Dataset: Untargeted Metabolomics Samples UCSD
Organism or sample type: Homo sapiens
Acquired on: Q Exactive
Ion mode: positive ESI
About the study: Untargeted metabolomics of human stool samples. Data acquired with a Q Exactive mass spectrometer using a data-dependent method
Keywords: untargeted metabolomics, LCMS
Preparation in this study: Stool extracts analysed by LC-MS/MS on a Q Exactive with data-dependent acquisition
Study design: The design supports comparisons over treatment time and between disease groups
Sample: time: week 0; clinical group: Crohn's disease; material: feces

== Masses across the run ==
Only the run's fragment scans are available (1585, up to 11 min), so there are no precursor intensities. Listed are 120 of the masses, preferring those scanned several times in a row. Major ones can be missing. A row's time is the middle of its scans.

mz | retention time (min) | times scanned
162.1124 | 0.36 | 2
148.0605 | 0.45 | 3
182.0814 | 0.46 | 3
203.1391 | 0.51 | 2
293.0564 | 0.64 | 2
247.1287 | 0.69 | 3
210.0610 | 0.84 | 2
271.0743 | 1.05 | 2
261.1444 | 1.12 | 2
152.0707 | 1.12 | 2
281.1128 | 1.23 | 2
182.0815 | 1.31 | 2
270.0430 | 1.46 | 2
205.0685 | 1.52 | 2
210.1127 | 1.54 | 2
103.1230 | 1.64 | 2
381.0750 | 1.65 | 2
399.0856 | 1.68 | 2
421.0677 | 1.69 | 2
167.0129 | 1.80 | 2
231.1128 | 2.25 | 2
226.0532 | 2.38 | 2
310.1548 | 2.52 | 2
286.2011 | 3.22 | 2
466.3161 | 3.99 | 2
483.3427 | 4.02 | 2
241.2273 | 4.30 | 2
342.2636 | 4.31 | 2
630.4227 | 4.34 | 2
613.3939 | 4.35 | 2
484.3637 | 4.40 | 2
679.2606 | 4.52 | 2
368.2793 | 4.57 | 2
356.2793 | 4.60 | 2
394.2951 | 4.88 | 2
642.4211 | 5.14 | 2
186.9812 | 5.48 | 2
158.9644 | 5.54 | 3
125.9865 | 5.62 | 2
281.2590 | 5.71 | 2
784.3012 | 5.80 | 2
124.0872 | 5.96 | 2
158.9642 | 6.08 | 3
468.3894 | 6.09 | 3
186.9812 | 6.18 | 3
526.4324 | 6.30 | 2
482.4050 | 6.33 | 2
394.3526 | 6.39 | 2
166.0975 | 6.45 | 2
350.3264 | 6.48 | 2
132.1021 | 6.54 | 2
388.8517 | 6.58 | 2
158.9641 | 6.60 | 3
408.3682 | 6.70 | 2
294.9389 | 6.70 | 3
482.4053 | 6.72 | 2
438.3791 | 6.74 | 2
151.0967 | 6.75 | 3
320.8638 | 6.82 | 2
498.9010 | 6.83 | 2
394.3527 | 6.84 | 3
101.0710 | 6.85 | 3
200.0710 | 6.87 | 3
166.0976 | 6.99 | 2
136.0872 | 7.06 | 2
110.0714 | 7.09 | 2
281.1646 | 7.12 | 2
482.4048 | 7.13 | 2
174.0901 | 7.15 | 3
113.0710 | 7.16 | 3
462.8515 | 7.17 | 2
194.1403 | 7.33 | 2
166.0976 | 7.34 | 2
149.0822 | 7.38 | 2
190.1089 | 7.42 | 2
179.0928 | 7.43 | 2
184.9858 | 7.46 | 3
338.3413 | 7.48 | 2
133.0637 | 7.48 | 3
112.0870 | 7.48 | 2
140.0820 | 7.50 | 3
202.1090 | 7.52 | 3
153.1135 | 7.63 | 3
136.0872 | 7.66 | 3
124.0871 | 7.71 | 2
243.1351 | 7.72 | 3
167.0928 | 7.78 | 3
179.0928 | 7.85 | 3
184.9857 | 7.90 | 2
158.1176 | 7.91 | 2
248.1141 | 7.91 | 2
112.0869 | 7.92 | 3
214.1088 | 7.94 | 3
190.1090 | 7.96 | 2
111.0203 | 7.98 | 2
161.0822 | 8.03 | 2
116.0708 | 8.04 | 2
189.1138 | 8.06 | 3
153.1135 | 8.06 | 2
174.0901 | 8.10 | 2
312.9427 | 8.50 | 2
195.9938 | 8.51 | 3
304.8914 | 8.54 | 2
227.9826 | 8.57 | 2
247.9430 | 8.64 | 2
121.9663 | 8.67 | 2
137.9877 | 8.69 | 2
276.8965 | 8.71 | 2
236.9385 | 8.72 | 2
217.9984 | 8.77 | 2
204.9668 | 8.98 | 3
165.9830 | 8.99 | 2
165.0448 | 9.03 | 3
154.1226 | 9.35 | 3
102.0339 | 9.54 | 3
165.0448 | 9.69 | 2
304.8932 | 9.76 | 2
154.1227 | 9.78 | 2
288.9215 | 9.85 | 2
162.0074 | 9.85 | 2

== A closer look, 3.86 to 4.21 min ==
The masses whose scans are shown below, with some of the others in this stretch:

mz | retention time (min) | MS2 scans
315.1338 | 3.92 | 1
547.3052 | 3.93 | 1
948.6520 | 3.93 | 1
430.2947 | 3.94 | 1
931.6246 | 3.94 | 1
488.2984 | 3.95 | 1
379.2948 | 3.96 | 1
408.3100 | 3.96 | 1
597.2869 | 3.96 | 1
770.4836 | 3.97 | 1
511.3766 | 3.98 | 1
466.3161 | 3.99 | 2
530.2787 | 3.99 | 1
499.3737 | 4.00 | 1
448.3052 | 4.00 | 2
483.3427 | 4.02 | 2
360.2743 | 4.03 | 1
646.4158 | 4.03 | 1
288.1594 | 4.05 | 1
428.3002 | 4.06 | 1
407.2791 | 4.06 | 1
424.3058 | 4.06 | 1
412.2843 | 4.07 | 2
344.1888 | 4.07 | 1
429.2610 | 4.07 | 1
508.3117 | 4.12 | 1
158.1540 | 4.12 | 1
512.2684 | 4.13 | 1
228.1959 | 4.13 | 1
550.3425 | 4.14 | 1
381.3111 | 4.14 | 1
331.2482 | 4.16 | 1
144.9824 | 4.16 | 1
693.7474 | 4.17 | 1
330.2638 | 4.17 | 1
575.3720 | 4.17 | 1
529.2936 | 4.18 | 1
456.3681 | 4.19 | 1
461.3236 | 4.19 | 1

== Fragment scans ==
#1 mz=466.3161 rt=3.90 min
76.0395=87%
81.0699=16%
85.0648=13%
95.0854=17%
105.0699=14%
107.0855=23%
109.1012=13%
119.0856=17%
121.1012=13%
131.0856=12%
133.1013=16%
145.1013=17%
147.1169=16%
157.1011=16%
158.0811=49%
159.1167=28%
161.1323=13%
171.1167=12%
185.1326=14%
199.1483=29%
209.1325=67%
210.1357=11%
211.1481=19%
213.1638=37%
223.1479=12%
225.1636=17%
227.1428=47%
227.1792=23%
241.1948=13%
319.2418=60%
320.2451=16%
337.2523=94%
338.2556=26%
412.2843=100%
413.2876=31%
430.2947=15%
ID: Level 2: glycocholic acid | C26H43NO6 | [M+H]+ | CC(CCC(=O)NCC(=O)O)C1CCC2C3C(O)CC4CC(O)CCC4(C)C3CC(O)C12C.
Peak formulas, by exact mass:
  430.2947 C26H40NO4+ loss of 2 H2O
  412.2843 C26H38NO3+ loss of 3 H2O
  337.2523 C24H33O+
  319.2418 C24H31+
  241.1948 C18H25+
  227.1792 C17H23+
  227.1428 C16H19O+
  225.1636 C17H21+
  223.1479 C17H19+
  213.1638 C16H21+
  211.1481 C16H19+
  209.1325 C16H17+
  199.1483 C15H19+
  185.1326 C14H17+
  171.1167 C13H15+
  161.1323 C12H17+
  159.1167 C12H15+
  158.0811 C7H12NO3+ (*C(C)CCC(=O)NCC(=O)O)
  157.1011 C12H13+
  147.1169 C11H15+
  145.1013 C11H13+
  133.1013 C10H13+
  131.0856 C10H11+
  121.1012 C9H13+
  119.0856 C9H11+
  109.1012 C8H13+
  107.0855 C8H11+
  105.0699 C8H9+
  95.0854 C7H11+
  85.0648 C5H9O+
  81.0699 C6H9+
  76.0395 C2H6NO2+

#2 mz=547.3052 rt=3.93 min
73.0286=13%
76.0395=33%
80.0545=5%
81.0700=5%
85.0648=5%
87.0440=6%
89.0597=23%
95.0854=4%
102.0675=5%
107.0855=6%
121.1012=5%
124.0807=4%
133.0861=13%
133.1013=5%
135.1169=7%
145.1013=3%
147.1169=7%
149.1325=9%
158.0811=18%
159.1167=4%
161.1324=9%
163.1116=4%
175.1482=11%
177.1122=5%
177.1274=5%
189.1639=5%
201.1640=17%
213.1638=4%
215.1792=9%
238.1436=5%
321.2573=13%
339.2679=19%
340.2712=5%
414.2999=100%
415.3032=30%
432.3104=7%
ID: Best ion formula, uncertain: C26H47N2O8S+.
Chance of each structure for C26H43NO8S [M+NH4]+:
  CC(CCC(=O)NCC(=O)O)C1CCC2C3C(O)CC4CC(OS(=O)(=O)O)CCC4(C)C3CCC12C (0.25)
  glycochenodeoxycholic acid 7-sulfate, CC(CCC(=O)NCC(=O)O)C1CCC2C3C(OS(=O)(=O)O)CC4CC(O)CCC4(C)C3CCC12C (0.05)
  glycodeoxycholic acid 3-sulfate, CC(CCC(=O)NCC(=O)O)C1CCC2C3CCC4CC(OS(=O)(=O)O)CCC4(C)C3CC(O)C12C (0.05)
  none of these (0.65)
Peak formulas, by exact mass:
  339.2679 C24H35O+
  238.1436 C13H20NO3+
  215.1792 C16H23+
  201.1640 C15H21+
  189.1639 C14H21+
  177.1274 C12H17O+
  177.1122 C8H17O4+
  175.1482 C13H19+
  163.1116 C11H15O+
  161.1324 C12H17+
  159.1167 C12H15+
  158.0811 C7H12NO3+
  149.1325 C11H17+
  147.1169 C11H15+
  135.1169 C10H15+
  133.1013 C10H13+
  133.0861 C6H13O3+
  121.1012 C9H13+
  107.0855 C8H11+
  95.0854 C7H11+
  89.0597 C4H9O2+
  87.0440 C4H7O2+
  85.0648 C5H9O+
  81.0700 C6H9+
  76.0395 C2H6NO2+
  73.0286 C3H5O2+

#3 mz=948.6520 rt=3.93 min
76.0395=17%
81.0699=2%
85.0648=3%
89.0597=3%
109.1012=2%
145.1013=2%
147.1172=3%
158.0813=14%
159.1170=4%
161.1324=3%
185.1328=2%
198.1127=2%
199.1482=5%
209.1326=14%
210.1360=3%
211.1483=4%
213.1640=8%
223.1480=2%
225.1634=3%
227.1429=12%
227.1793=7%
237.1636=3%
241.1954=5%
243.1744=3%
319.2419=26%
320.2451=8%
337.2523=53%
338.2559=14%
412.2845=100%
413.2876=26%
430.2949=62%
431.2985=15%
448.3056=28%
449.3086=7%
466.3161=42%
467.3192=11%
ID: Elutes with scan 1, and the two masses fit one molecule, C26H43NO6, as [M+H]+ there and [2M+NH4]+ here. [2M+NH4]+ of C26H43NO6; probably glycocholic acid, CC(CCC(=O)NCC(=O)O)C1CCC2C3C(O)CC4CC(O)CCC4(C)C3CC(O)C12C or a near isomer. This ion alone may not settle the call.
Peak formulas, by exact mass:
  466.3161 C26H44NO6+
  448.3056 C26H42NO5+
  430.2949 C26H40NO4+
  412.2845 C26H38NO3+
  337.2523 C24H33O+
  319.2419 C24H31+
  241.1954 C18H25+
  227.1793 C17H23+
  227.1429 C16H19O+
  213.1640 C16H21+
  209.1326 C16H17+
  199.1482 C15H19+
  158.0813 C7H12NO3+
  76.0395 C2H6NO2+

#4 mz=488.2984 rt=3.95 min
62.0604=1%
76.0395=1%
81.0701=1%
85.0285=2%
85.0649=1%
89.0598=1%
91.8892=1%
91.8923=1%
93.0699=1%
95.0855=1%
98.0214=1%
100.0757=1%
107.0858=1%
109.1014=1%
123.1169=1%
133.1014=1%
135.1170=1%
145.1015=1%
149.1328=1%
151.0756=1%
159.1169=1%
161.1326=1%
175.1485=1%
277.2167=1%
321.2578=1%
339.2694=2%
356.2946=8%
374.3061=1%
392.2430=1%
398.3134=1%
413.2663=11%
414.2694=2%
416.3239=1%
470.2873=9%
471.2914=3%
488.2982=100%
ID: Appears at about the same time as scan 1, and together they fit one molecule, C26H43NO6, as [M+H]+ there and [M+Na]+ here. The ion is then C26H43NNaO6+.
Chance of each structure for C26H43NO6 [M+Na]+:
  CC(CCC(=O)NCC(=O)O)C1CCC2C3(O)CCC4CC(O)CCC4(C)C3CC(O)C12C (0.07)
  glycohyocholic acid, CC(CCC(=O)NCC(=O)O)C1CCC2C3C(O)C(O)C4CC(O)CCC4(C)C3CCC12C (0.05)
  CC(CCC(=O)NCC(=O)O)C1CCC2C3CC(O)C4CC(O)CCC4(C)C3CC(O)C12C (0.03)
  CC(CCC(=O)NCC(=O)O)C1CCC2C3CC(O)C4(O)CC(O)CCC4(C)C3CCC12C (0.03)
  none of these (0.82)
Peak formulas, by exact mass:
  488.2982 C26H43NNaO6+ (precursor)
  470.2873 C26H41NNaO5+ loss of H2O
  413.2663 C24H38NaO4+ loss of C2H5NO2
  392.2430 C22H34NO5+ loss of C4H9NaO
  374.3061 C24H40NO2+
  356.2946 C24H38NO+
  339.2694 C24H35O+
  321.2578 C24H33+
  277.2167 C18H29O2+
  175.1485 C13H19+
  161.1326 C12H17+
  159.1169 C12H15+
  151.0756 C9H11O2+
  149.1328 C11H17+
  145.1015 C11H13+
  135.1170 C10H15+
  133.1014 C10H13+
  123.1169 C9H15+
  109.1014 C8H13+
  107.0858 C8H11+
  100.0757 C5H10NO+
  98.0214 C2H5NNaO2+
  95.0855 C7H11+
  93.0699 C7H9+
  85.0649 C5H9O+
  85.0285 C4H5O2+
  81.0701 C6H9+
  76.0395 C2H6NO2+
  62.0604 C2H8NO+

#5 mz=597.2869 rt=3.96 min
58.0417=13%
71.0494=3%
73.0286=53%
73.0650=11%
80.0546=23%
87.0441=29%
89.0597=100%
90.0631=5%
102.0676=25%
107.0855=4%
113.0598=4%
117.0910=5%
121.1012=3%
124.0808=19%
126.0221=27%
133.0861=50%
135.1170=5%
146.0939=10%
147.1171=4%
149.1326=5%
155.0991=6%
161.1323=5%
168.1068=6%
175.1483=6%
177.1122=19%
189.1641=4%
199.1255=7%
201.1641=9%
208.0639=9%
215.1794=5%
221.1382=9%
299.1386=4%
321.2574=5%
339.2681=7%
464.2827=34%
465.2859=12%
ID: Tentatively Taurochenodeoxycholic acid 3-sulfate, CC(CCC(=O)NCCS(=O)(=O)O)C1CCC2C3C(O)CC4CC(OS(=O)(=O)O)CCC4(C)C3CCC12C (C26H45NO9S2, [M+NH4]+). This scan alone may not settle the call.
Chance of each structure for C26H45NO9S2 [M+NH4]+:
  Taurochenodeoxycholic acid 3-sulfate, CC(CCC(=O)NCCS(=O)(=O)O)C1CCC2C3C(O)CC4CC(OS(=O)(=O)O)CCC4(C)C3CCC12C (0.57)
  taurodeoxycholic acid 3-sulfate, CC(CCC(=O)NCCS(=O)(=O)O)C1CCC2C3CCC4CC(OS(=O)(=O)O)CCC4(C)C3CC(O)C12C (0.03)
  none of these (0.40)
Peak formulas, by exact mass:
  339.2681 C24H35O+
  221.1382 C10H21O5+
  215.1794 C16H23+
  208.0639 C7H14NO4S+
  201.1641 C15H21+
  199.1255 C10H19N2S+
  177.1122 C8H17O4+
  175.1483 C13H19+
  161.1323 C12H17+
  149.1326 C11H17+
  135.1170 C10H15+
  133.0861 C6H13O3+
  126.0221 C2H8NO3S+
  117.0910 C6H13O2+
  89.0597 C4H9O2+
  87.0441 C4H7O2+
  73.0650 C4H9O+
  73.0286 C3H5O2+

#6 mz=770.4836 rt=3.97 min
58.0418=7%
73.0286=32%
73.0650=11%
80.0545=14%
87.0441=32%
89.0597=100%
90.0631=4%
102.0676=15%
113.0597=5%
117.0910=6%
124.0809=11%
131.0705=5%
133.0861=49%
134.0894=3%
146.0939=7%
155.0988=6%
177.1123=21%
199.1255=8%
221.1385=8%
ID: Small ions: 133.0861 C6H13O3+, 131.0705 C6H11O3+, 117.0910 C6H13O2+, 113.0597 C6H9O2+, 89.0597 C4H9O2+, 87.0441 C4H7O2+, 73.0650 C4H9O+, 73.0286 C3H5O2+. Commonly read as 133.0861 (polyethylene glycol unit), 89.0597 (polyethylene glycol unit), though other structures fit.

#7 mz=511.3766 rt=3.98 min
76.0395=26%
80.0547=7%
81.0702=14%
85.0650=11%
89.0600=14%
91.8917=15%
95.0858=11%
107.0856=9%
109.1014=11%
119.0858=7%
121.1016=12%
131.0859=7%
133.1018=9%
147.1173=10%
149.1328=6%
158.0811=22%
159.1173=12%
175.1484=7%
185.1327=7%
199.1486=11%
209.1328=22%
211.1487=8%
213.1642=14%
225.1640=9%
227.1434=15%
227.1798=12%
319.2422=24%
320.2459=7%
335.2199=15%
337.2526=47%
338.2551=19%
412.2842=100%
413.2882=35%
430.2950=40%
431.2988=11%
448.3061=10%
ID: Small ions: 159.1173 C12H15+, 158.0811 C7H12NO3+, 149.1328 C11H17+, 147.1173 C11H15+, 131.0859 C10H11+, 121.1016 C9H13+, 119.0858 C9H11+, 109.1014 C8H13+, 107.0856 C8H11+, 95.0858 C7H11+, 89.0600 C4H9O2+, 85.0650 C5H9O+, 81.0702 C6H9+, 76.0395 C2H6NO2+.

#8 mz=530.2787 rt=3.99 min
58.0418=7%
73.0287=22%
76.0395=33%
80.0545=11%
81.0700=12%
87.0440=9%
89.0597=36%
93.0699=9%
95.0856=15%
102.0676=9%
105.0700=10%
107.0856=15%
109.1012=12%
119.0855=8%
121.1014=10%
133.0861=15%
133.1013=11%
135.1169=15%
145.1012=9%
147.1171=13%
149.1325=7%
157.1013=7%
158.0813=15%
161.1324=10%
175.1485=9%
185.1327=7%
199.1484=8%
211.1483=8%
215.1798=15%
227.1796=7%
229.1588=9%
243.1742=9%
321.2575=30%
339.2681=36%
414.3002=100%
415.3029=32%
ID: The ion is C26H44NO8S+.
Peak formulas, by exact mass:
  339.2681 C24H35O+
  321.2575 C24H33+
  243.1742 C17H23O+
  229.1588 C16H21O+
  227.1796 C17H23+
  215.1798 C16H23+
  211.1483 C16H19+
  199.1484 C15H19+
  185.1327 C14H17+
  175.1485 C13H19+
  161.1324 C12H17+
  158.0813 C7H12NO3+
  157.1013 C12H13+
  149.1325 C11H17+
  147.1171 C11H15+
  145.1012 C11H13+
  135.1169 C10H15+
  133.1013 C10H13+
  133.0861 C6H13O3+
  121.1014 C9H13+
  119.0855 C9H11+
  109.1012 C8H13+
  107.0856 C8H11+
  105.0700 C8H9+
  95.0856 C7H11+
  93.0699 C7H9+
  89.0597 C4H9O2+
  87.0440 C4H7O2+
  81.0700 C6H9+
  76.0395 C2H6NO2+
  73.0287 C3H5O2+

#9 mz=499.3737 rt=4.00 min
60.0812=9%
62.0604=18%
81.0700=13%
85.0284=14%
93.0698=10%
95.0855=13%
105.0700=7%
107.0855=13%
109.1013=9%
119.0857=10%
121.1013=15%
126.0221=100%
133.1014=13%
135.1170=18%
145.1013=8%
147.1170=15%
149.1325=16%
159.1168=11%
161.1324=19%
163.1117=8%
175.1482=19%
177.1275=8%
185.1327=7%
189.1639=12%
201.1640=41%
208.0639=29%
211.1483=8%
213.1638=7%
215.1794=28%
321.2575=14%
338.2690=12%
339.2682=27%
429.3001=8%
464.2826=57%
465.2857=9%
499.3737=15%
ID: Small ions: 163.1117 C11H15O+, 161.1324 C12H17+, 159.1168 C12H15+, 149.1325 C11H17+, 147.1170 C11H15+, 145.1013 C11H13+, 135.1170 C10H15+, 133.1014 C10H13+, 121.1013 C9H13+, 119.0857 C9H11+, 109.1013 C8H13+, 107.0855 C8H11+, 105.0700 C8H9+, 95.0855 C7H11+, 93.0698 C7H9+, 85.0284 C4H5O2+, 81.0700 C6H9+, 62.0604 C2H8NO+, 60.0812 C3H10N+.

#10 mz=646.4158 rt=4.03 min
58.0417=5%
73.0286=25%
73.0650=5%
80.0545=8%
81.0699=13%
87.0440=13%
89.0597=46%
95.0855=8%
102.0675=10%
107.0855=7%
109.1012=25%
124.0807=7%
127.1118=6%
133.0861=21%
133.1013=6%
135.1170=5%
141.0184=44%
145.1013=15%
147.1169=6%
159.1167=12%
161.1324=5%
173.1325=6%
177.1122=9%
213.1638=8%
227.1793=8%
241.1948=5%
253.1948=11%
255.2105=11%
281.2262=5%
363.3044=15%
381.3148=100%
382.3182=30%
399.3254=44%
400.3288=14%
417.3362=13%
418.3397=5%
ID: Ion C33H60NO11+, likely [M+NH4]+ of C33H56O11; structure open. Likely class: Steroids and steroid derivatives.
Peak formulas, by exact mass:
  417.3362 C27H45O3+
  281.2262 C21H29+
  255.2105 C19H27+
  253.1948 C19H25+
  241.1948 C18H25+
  227.1793 C17H23+
  213.1638 C16H21+
  177.1122 C8H17O4+
  173.1325 C13H17+
  161.1324 C12H17+
  159.1167 C12H15+
  147.1169 C11H15+
  145.1013 C11H13+
  141.0184 C6H5O4+
  135.1170 C10H15+
  133.1013 C10H13+
  133.0861 C6H13O3+
  127.1118 C8H15O+
  109.1012 C8H13+
  107.0855 C8H11+
  95.0855 C7H11+
  89.0597 C4H9O2+
  87.0440 C4H7O2+
  81.0699 C6H9+
  73.0650 C4H9O+
  73.0286 C3H5O2+

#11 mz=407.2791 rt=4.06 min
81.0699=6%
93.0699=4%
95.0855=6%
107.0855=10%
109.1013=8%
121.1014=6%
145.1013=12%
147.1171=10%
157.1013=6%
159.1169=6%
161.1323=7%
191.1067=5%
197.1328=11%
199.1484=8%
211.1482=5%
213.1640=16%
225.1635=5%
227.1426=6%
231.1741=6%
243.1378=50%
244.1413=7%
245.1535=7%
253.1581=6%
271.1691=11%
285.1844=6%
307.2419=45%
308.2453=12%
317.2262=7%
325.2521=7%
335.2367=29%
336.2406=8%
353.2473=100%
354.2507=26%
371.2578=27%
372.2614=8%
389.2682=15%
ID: 3-alpha-7-beta-12-keto, C24H38O5, [M+H]+, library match (level 2). SMILES C1C(O)CCC2(C)C1CC(O)C1C2CC(=O)C2(C)C(C(C)CCC(=O)O)CCC12.
Peak formulas, by exact mass:
  389.2682 C24H37O4+ loss of H2O
  371.2578 C24H35O3+ loss of 2 H2O
  353.2473 C24H33O2+ loss of 3 H2O
  335.2367 C24H31O+
  325.2521 C23H33O+
  317.2262 C24H29+
  307.2419 C23H31+
  245.1535 C16H21O2+
  231.1741 C16H23O+
  213.1640 C16H21+
  211.1482 C16H19+
  199.1484 C15H19+
  197.1328 C15H17+
  191.1067 C12H15O2+
  161.1323 C12H17+
  159.1169 C12H15+
  157.1013 C12H13+
  147.1171 C11H15+
  145.1013 C11H13+
  121.1014 C9H13+
  109.1013 C8H13+
  107.0855 C8H11+
  95.0855 C7H11+
  93.0699 C7H9+
  81.0699 C6H9+

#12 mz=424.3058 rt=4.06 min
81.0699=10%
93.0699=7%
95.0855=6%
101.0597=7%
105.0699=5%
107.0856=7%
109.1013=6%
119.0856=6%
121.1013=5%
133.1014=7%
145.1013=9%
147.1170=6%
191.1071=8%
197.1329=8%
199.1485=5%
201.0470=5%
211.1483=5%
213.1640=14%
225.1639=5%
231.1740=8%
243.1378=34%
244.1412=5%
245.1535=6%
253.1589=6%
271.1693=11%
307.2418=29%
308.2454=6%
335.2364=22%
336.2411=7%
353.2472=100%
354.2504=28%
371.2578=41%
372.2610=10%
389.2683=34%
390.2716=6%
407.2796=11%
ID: Elutes with scan 11, and the two masses fit one molecule, C24H38O5, as [M+H]+ there and [M+NH4]+ here. [M+NH4]+ of C24H38O5, probably 3-alpha-7-beta-12-keto, CC(CCC(=O)O)C1CCC2C3C(O)CC4CC(O)CCC4(C)C3CC(=O)C12C. Likely class: Steroids and steroid derivatives.
Chance of each structure for C24H38O5 [M+NH4]+:
  3-alpha-7-beta-12-keto, CC(CCC(=O)O)C1CCC2C3C(O)CC4CC(O)CCC4(C)C3CC(=O)C12C (0.80)
  none of these (0.20)
Peak formulas, by exact mass:
  407.2796 C24H39O5+ loss of NH3
  389.2683 C24H37O4+ loss of H2O + NH3
  371.2578 C24H35O3+ loss of 2 H2O + NH3
  353.2472 C24H33O2+
  335.2364 C24H31O+
  307.2418 C23H31+
  231.1740 C16H23O+
  225.1639 C17H21+
  213.1640 C16H21+
  211.1483 C16H19+
  199.1485 C15H19+
  197.1329 C15H17+
  191.1071 C12H15O2+
  147.1170 C11H15+
  145.1013 C11H13+
  133.1014 C10H13+
  121.1013 C9H13+
  119.0856 C9H11+
  109.1013 C8H13+
  107.0856 C8H11+
  105.0699 C8H9+
  101.0597 C5H9O2+ (*C(C)CCC(=O)O)
  95.0855 C7H11+
  93.0699 C7H9+
  81.0699 C6H9+

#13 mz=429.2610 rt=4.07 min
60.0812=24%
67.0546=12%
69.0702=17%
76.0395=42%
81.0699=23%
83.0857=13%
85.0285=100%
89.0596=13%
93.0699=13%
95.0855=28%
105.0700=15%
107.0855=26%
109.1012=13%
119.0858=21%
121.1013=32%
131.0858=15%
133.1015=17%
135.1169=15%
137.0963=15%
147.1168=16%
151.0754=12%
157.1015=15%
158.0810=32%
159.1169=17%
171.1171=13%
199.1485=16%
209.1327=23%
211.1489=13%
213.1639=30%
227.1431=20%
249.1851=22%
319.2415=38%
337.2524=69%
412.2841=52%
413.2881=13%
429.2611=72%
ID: Appears at about the same time as scan 11, and the two masses fit one molecule, C24H38O5, as [M+H]+ there and [M+Na]+ here. The ion is then C24H38NaO5+.
Chance of each structure for C24H38O5 [M+Na]+:
  3-Dehydrocholic acid, CC(CCC(=O)O)C1CCC2C3C(O)CC4CC(=O)CCC4(C)C3CC(O)C12C (0.11)
  Alfaprostol, COC(=O)CCCC=CCC1C(O)CC(O)C1C#CC(O)CCC1CCCCC1 (0.09)
  3alpha,6beta,7beta-Trihydroxy-5beta-chol-22-en-24-oic Acid, CC(C=CC(=O)O)C1CCC2C3C(O)C(O)C4CC(O)CCC4(C)C3CCC12C (0.04)
  none of these (0.76)
Peak formulas, by exact mass:
  429.2611 C24H38NaO5+ (precursor)
  337.2524 C24H33O+
  249.1851 C16H25O2+
  227.1431 C16H19O+
  213.1639 C16H21+
  211.1489 C16H19+
  209.1327 C16H17+
  199.1485 C15H19+
  171.1171 C13H15+
  159.1169 C12H15+
  157.1015 C12H13+
  151.0754 C9H11O2+
  147.1168 C11H15+
  137.0963 C9H13O+
  135.1169 C10H15+
  133.1015 C10H13+
  131.0858 C10H11+
  121.1013 C9H13+
  119.0858 C9H11+
  109.1012 C8H13+
  107.0855 C8H11+
  105.0700 C8H9+
  95.0855 C7H11+
  93.0699 C7H9+
  85.0285 C4H5O2+
  83.0857 C6H11+
  81.0699 C6H9+
  69.0702 C5H9+
  67.0546 C5H7+

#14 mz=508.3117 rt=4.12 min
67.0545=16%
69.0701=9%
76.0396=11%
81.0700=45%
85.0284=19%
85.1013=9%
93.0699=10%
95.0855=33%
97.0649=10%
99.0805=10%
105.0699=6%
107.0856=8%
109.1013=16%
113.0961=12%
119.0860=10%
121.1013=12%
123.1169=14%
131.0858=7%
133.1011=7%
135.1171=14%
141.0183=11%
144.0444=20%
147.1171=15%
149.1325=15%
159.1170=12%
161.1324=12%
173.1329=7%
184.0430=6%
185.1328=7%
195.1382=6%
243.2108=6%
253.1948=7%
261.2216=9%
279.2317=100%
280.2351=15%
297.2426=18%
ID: Ion C24H46NO10+, likely [M+NH4]+ of C24H42O10; structure open. Likely class: Fatty Acyls. This scan alone may not settle the call.
Chance of each structure for C24H42O10 [M+NH4]+:
  12-Hydroxy-13-O-glucuronoside-octadec-9Z-enoate, CCCCCC(O)C(CC=CCCCCCCCC(=O)O)OC1OC(C(=O)O)C(O)C(O)C1O (0.09)
  12-O-Glucuronoside-13-hydroxyoctadec-9Z-enoate, CCCCCC(OC1OC(C(=O)O)C(O)C(O)C1O)C(O)CC=CCCCCCCCC(=O)O (0.09)
  9-Hydroxy-10-O-glucuronoside-12Z-octadecenoate, CCCCCC=CCC(OC1OC(C(=O)O)C(O)C(O)C1O)C(O)CCCCCCCC(=O)O (0.05)
  10-Hydroxy-octadec-12Z-enoate-9-glucuronide, CCCCCC=CCC(O)C(CCCCCCCC(=O)O)OC1OC(C(=O)O)C(O)C(O)C1O (0.04)
  none of these (0.73)
Peak formulas, by exact mass:
  297.2426 C18H33O3+
  279.2317 C18H31O2+
  261.2216 C18H29O+
  253.1948 C19H25+
  243.2108 C18H27+
  195.1382 C12H19O2+
  185.1328 C14H17+
  173.1329 C13H17+
  161.1324 C12H17+
  159.1170 C12H15+
  149.1325 C11H17+
  147.1171 C11H15+
  141.0183 C6H5O4+
  135.1171 C10H15+
  133.1011 C10H13+
  131.0858 C10H11+
  123.1169 C9H15+
  121.1013 C9H13+
  119.0860 C9H11+
  113.0961 C7H13O+
  109.1013 C8H13+
  107.0856 C8H11+
  105.0699 C8H9+
  99.0805 C6H11O+
  97.0649 C6H9O+
  95.0855 C7H11+
  93.0699 C7H9+
  85.1013 C6H13+
  85.0284 C4H5O2+
  81.0700 C6H9+
  69.0701 C5H9+
  67.0545 C5H7+

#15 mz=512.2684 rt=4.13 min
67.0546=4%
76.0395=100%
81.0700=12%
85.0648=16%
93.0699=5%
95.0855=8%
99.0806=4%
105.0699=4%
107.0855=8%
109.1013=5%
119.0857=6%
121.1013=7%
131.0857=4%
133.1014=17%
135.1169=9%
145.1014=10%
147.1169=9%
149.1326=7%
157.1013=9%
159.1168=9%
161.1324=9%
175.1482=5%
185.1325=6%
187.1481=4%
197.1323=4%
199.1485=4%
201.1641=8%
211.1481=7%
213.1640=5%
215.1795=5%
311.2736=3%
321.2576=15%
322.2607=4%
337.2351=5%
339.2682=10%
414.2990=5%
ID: Ion C26H42NO7S+, likely [M+H]+ of C26H41NO7S; structure open. Likely class: Steroids and steroid derivatives.
Chance of each structure:
  CC(CCC(=O)NCC(=O)O)C1CCC2C3CC=C4CC(OS(=O)(=O)O)CCC4(C)C3CCC12C as [M+H]+ (0.27)
  CC(CCC(=O)NCC(=O)O)C1CCC2C3C(O)CC4CC(OS(=O)(=O)O)CCC4(C)C3CCC12C as [M+H-H2O]+ (0.05)
  none of these (0.68)
Peak formulas, by exact mass:
  339.2682 C24H35O+
  321.2576 C24H33+
  215.1795 C16H23+
  213.1640 C16H21+
  211.1481 C16H19+
  201.1641 C15H21+
  199.1485 C15H19+
  185.1325 C14H17+
  175.1482 C13H19+
  161.1324 C12H17+
  159.1168 C12H15+
  157.1013 C12H13+
  149.1326 C11H17+
  147.1169 C11H15+
  145.1014 C11H13+
  135.1169 C10H15+
  133.1014 C10H13+
  131.0857 C10H11+
  121.1013 C9H13+
  119.0857 C9H11+
  109.1013 C8H13+
  107.0855 C8H11+
  105.0699 C8H9+
  95.0855 C7H11+
  93.0699 C7H9+
  85.0648 C5H9O+
  81.0700 C6H9+
  76.0395 C2H6NO2+

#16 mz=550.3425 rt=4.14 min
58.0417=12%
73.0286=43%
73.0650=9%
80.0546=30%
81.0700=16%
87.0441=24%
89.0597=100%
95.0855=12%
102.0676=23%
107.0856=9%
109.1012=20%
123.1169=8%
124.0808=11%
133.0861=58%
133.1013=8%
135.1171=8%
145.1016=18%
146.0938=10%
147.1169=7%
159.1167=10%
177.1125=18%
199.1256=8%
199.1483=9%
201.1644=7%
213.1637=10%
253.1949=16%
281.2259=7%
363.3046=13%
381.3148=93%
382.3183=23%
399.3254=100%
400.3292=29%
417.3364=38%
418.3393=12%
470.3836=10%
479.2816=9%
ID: [M+NH4]+ of C27H48O8S; a weak lead is CC(COS(=O)(=O)O)C(O)CCC(C)C1CCC2C3C(O)CC4CC(O)CCC4(C)C3CC(O)C12C or something close to it.
Peak formulas, by exact mass:
  479.2816 C27H43O5S+
  470.3836 C27H52NO5+ loss of SO3
  281.2259 C21H29+
  253.1949 C19H25+
  213.1637 C16H21+
  201.1644 C15H21+
  199.1483 C15H19+
  159.1167 C12H15+
  147.1169 C11H15+
  145.1016 C11H13+
  135.1171 C10H15+
  133.1013 C10H13+
  123.1169 C9H15+
  109.1012 C8H13+
  107.0856 C8H11+
  95.0855 C7H11+
  87.0441 C4H7O2+
  81.0700 C6H9+
  73.0650 C4H9O+
  73.0286 C3H5O2+

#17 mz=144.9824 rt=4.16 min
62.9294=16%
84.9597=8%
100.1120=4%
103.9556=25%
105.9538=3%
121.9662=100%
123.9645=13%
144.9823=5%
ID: Reads as inorganic or metal-containing ion.

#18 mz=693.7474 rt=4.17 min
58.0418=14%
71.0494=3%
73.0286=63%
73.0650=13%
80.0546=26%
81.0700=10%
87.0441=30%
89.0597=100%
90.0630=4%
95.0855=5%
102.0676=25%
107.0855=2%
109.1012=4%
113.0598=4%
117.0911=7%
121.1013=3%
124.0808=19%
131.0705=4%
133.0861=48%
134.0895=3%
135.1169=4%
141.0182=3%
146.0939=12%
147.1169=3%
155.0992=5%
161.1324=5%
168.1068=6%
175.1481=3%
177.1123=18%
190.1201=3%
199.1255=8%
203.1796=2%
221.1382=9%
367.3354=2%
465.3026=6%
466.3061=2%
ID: Small ions: 161.1324 C12H17+, 133.0861 C6H13O3+, 117.0911 C6H13O2+, 95.0855 C7H11+, 89.0597 C4H9O2+, 87.0441 C4H7O2+, 81.0700 C6H9+, 73.0650 C4H9O+, 73.0286 C3H5O2+. Commonly read as 133.0861 (polyethylene glycol unit), 89.0597 (polyethylene glycol unit), though other structures fit.

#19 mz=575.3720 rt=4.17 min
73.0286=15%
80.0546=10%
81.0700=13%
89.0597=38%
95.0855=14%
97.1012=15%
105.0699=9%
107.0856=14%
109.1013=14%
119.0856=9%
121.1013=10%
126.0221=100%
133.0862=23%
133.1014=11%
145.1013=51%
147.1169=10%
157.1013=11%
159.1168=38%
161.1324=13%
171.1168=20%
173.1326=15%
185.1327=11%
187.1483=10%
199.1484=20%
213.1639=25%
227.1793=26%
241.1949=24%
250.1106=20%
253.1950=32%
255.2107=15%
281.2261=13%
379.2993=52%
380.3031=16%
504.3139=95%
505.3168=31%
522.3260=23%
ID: [M+NH4]+ of C29H51NO7S; a weak lead is CC(CCCC(C)C1CCC2C3C(O)CC4CC(O)CCC4(C)C3CC(O)C12C)C(=O)NCCS(=O)(=O)O or something close to it.
Chance of each structure for C29H51NO7S [M+NH4]+:
  CC(CCCC(C)C1CCC2C3C(O)CC4CC(O)CCC4(C)C3CC(O)C12C)C(=O)NCCS(=O)(=O)O (0.25)
  none of these (0.75)
Peak formulas, by exact mass:
  522.3260 C29H48NO5S+ loss of 2 H2O + NH3
  504.3139 C29H46NO4S+
  281.2261 C21H29+
  255.2107 C19H27+
  253.1950 C19H25+
  250.1106 C10H20NO4S+
  241.1949 C18H25+
  227.1793 C17H23+
  213.1639 C16H21+
  199.1484 C15H19+
  187.1483 C14H19+
  185.1327 C14H17+
  173.1326 C13H17+
  171.1168 C13H15+
  161.1324 C12H17+
  159.1168 C12H15+
  157.1013 C12H13+
  147.1169 C11H15+
  145.1013 C11H13+
  133.1014 C10H13+
  126.0221 C2H8NO3S+
  121.1013 C9H13+
  119.0856 C9H11+
  109.1013 C8H13+
  107.0856 C8H11+
  105.0699 C8H9+
  97.1012 C7H13+
  95.0855 C7H11+
  81.0700 C6H9+
  73.0286 C3H5O2+

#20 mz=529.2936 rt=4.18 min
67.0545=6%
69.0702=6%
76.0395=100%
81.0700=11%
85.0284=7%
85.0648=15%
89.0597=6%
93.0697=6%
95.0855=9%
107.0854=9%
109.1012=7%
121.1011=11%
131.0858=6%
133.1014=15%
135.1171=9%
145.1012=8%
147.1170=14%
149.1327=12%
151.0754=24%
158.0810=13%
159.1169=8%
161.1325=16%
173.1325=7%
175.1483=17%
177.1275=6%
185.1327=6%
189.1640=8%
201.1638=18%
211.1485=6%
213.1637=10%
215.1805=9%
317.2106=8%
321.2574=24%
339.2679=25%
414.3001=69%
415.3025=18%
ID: Comes out with scan 15, and together they fit one molecule, C26H41NO7S, as [M+H]+ there and [M+NH4]+ here. So this ion is probably C26H45N2O7S+.
Peak formulas, by exact mass:
  339.2679 C24H35O+
  317.2106 C20H29O3+
  215.1805 C16H23+
  213.1637 C16H21+
  211.1485 C16H19+
  201.1638 C15H21+
  189.1640 C14H21+
  185.1327 C14H17+
  177.1275 C12H17O+
  175.1483 C13H19+
  173.1325 C13H17+
  161.1325 C12H17+
  159.1169 C12H15+
  158.0810 C7H12NO3+
  151.0754 C9H11O2+
  149.1327 C11H17+
  147.1170 C11H15+
  145.1012 C11H13+
  135.1171 C10H15+
  133.1014 C10H13+
  131.0858 C10H11+
  121.1011 C9H13+
  109.1012 C8H13+
  107.0854 C8H11+
  95.0855 C7H11+
  93.0697 C7H9+
  85.0648 C5H9O+
  85.0284 C4H5O2+
  81.0700 C6H9+
  76.0395 C2H6NO2+
  69.0702 C5H9+
  67.0545 C5H7+

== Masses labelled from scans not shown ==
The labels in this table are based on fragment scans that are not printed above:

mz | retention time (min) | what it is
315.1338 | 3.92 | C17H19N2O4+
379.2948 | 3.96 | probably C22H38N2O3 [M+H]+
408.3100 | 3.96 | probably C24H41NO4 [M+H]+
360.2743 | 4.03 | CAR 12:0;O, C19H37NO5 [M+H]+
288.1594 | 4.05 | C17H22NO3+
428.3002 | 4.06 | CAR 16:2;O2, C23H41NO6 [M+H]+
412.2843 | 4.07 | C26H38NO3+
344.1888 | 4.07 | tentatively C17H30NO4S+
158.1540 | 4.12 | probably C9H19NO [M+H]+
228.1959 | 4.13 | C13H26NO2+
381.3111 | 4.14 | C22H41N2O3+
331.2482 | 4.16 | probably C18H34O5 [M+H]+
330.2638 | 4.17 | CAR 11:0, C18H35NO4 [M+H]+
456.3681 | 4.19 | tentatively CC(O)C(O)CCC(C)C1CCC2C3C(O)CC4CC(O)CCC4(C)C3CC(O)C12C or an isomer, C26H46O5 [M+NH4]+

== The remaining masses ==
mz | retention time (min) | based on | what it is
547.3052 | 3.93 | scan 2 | tentatively C26H47N2O8S+
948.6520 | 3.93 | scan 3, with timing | probably [2M+NH4]+ of the molecule that gives 466.3161 (putatively glycocholic acid)
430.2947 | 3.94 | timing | probably [M+H-2H2O]+ of the molecule that gives 466.3161 (putatively glycocholic acid)
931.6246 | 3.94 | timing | probably [2M+H]+ of the molecule that gives 466.3161 (putatively glycocholic acid)
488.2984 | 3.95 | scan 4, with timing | probably [M+Na]+ of the molecule that gives 466.3161 (putatively glycocholic acid)
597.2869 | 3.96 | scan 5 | tentatively Taurochenodeoxycholic acid 3-sulfate, C26H45NO9S2 [M+NH4]+
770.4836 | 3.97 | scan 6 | unknown
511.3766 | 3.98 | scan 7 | unknown
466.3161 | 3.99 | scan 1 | putatively glycocholic acid, C26H43NO6 [M+H]+
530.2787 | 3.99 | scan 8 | C26H44NO8S+
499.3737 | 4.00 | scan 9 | unknown
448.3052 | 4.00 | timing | probably [M+H-H2O]+ of the molecule that gives 466.3161 (putatively glycocholic acid)
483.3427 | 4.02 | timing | probably [M+NH4]+ of the molecule that gives 466.3161 (putatively glycocholic acid)
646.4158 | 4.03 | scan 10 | probably C33H56O11 [M+NH4]+
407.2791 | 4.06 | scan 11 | putatively 3-alpha-7-beta-12-keto, C24H38O5 [M+H]+
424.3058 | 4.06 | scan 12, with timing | probably [M+NH4]+ of the molecule that gives 407.2791 (putatively 3-alpha-7-beta-12-keto)
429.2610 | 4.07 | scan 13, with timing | probably [M+Na]+ of the molecule that gives 407.2791 (putatively 3-alpha-7-beta-12-keto)
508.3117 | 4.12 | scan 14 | probably C24H42O10 [M+NH4]+
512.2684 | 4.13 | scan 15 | probably C26H41NO7S [M+H]+
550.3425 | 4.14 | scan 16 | tentatively CC(COS(=O)(=O)O)C(O)CCC(C)C1CCC2C3C(O)CC4CC(O)CCC4(C)C3CC(O)C12C or an isomer, C27H48O8S [M+NH4]+
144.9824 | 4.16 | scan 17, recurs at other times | probably an inorganic or metal-containing ion (perhaps background, or a peak's tail)
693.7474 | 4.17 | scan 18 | unknown
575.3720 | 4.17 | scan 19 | tentatively CC(CCCC(C)C1CCC2C3C(O)CC4CC(O)CCC4(C)C3CC(O)C12C)C(=O)NCCS(=O)(=O)O or an isomer, C29H51NO7S [M+NH4]+
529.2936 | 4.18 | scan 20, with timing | probably [M+NH4]+ of the molecule that gives 512.2684 (C26H41NO7S)
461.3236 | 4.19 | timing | probably [M+Na]+ of the molecule that gives 456.3681 (C26H46O5)

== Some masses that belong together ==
- At 3.99 min, 7 masses probably come from one molecule, putatively glycocholic acid (C26H43NO6): 466.3161 [M+H]+, 488.2984 [M+Na]+, 483.3427 [M+NH4]+, 448.3052 [M+H-H2O]+, 430.2947 [M+H-2H2O]+, 931.6246 [2M+H]+ and 948.6520 [2M+NH4]+.
- At 4.06 min, 3 masses probably come from one molecule, putatively 3-alpha-7-beta-12-keto (C24H38O5): 407.2791 [M+H]+, 429.2610 [M+Na]+ and 424.3058 [M+NH4]+.
- At 4.13 min, 2 masses probably come from one molecule, C26H41NO7S: 512.2684 [M+H]+ and 529.2936 [M+NH4]+.
- At 4.19 min, 2 masses probably come from one molecule, tentatively CC(O)C(O)CCC(C)C1CCC2C3C(O)CC4CC(O)CCC4(C)C3CC(O)C12C or an isomer (C26H46O5): 456.3681 [M+NH4]+ and 461.3236 [M+Na]+.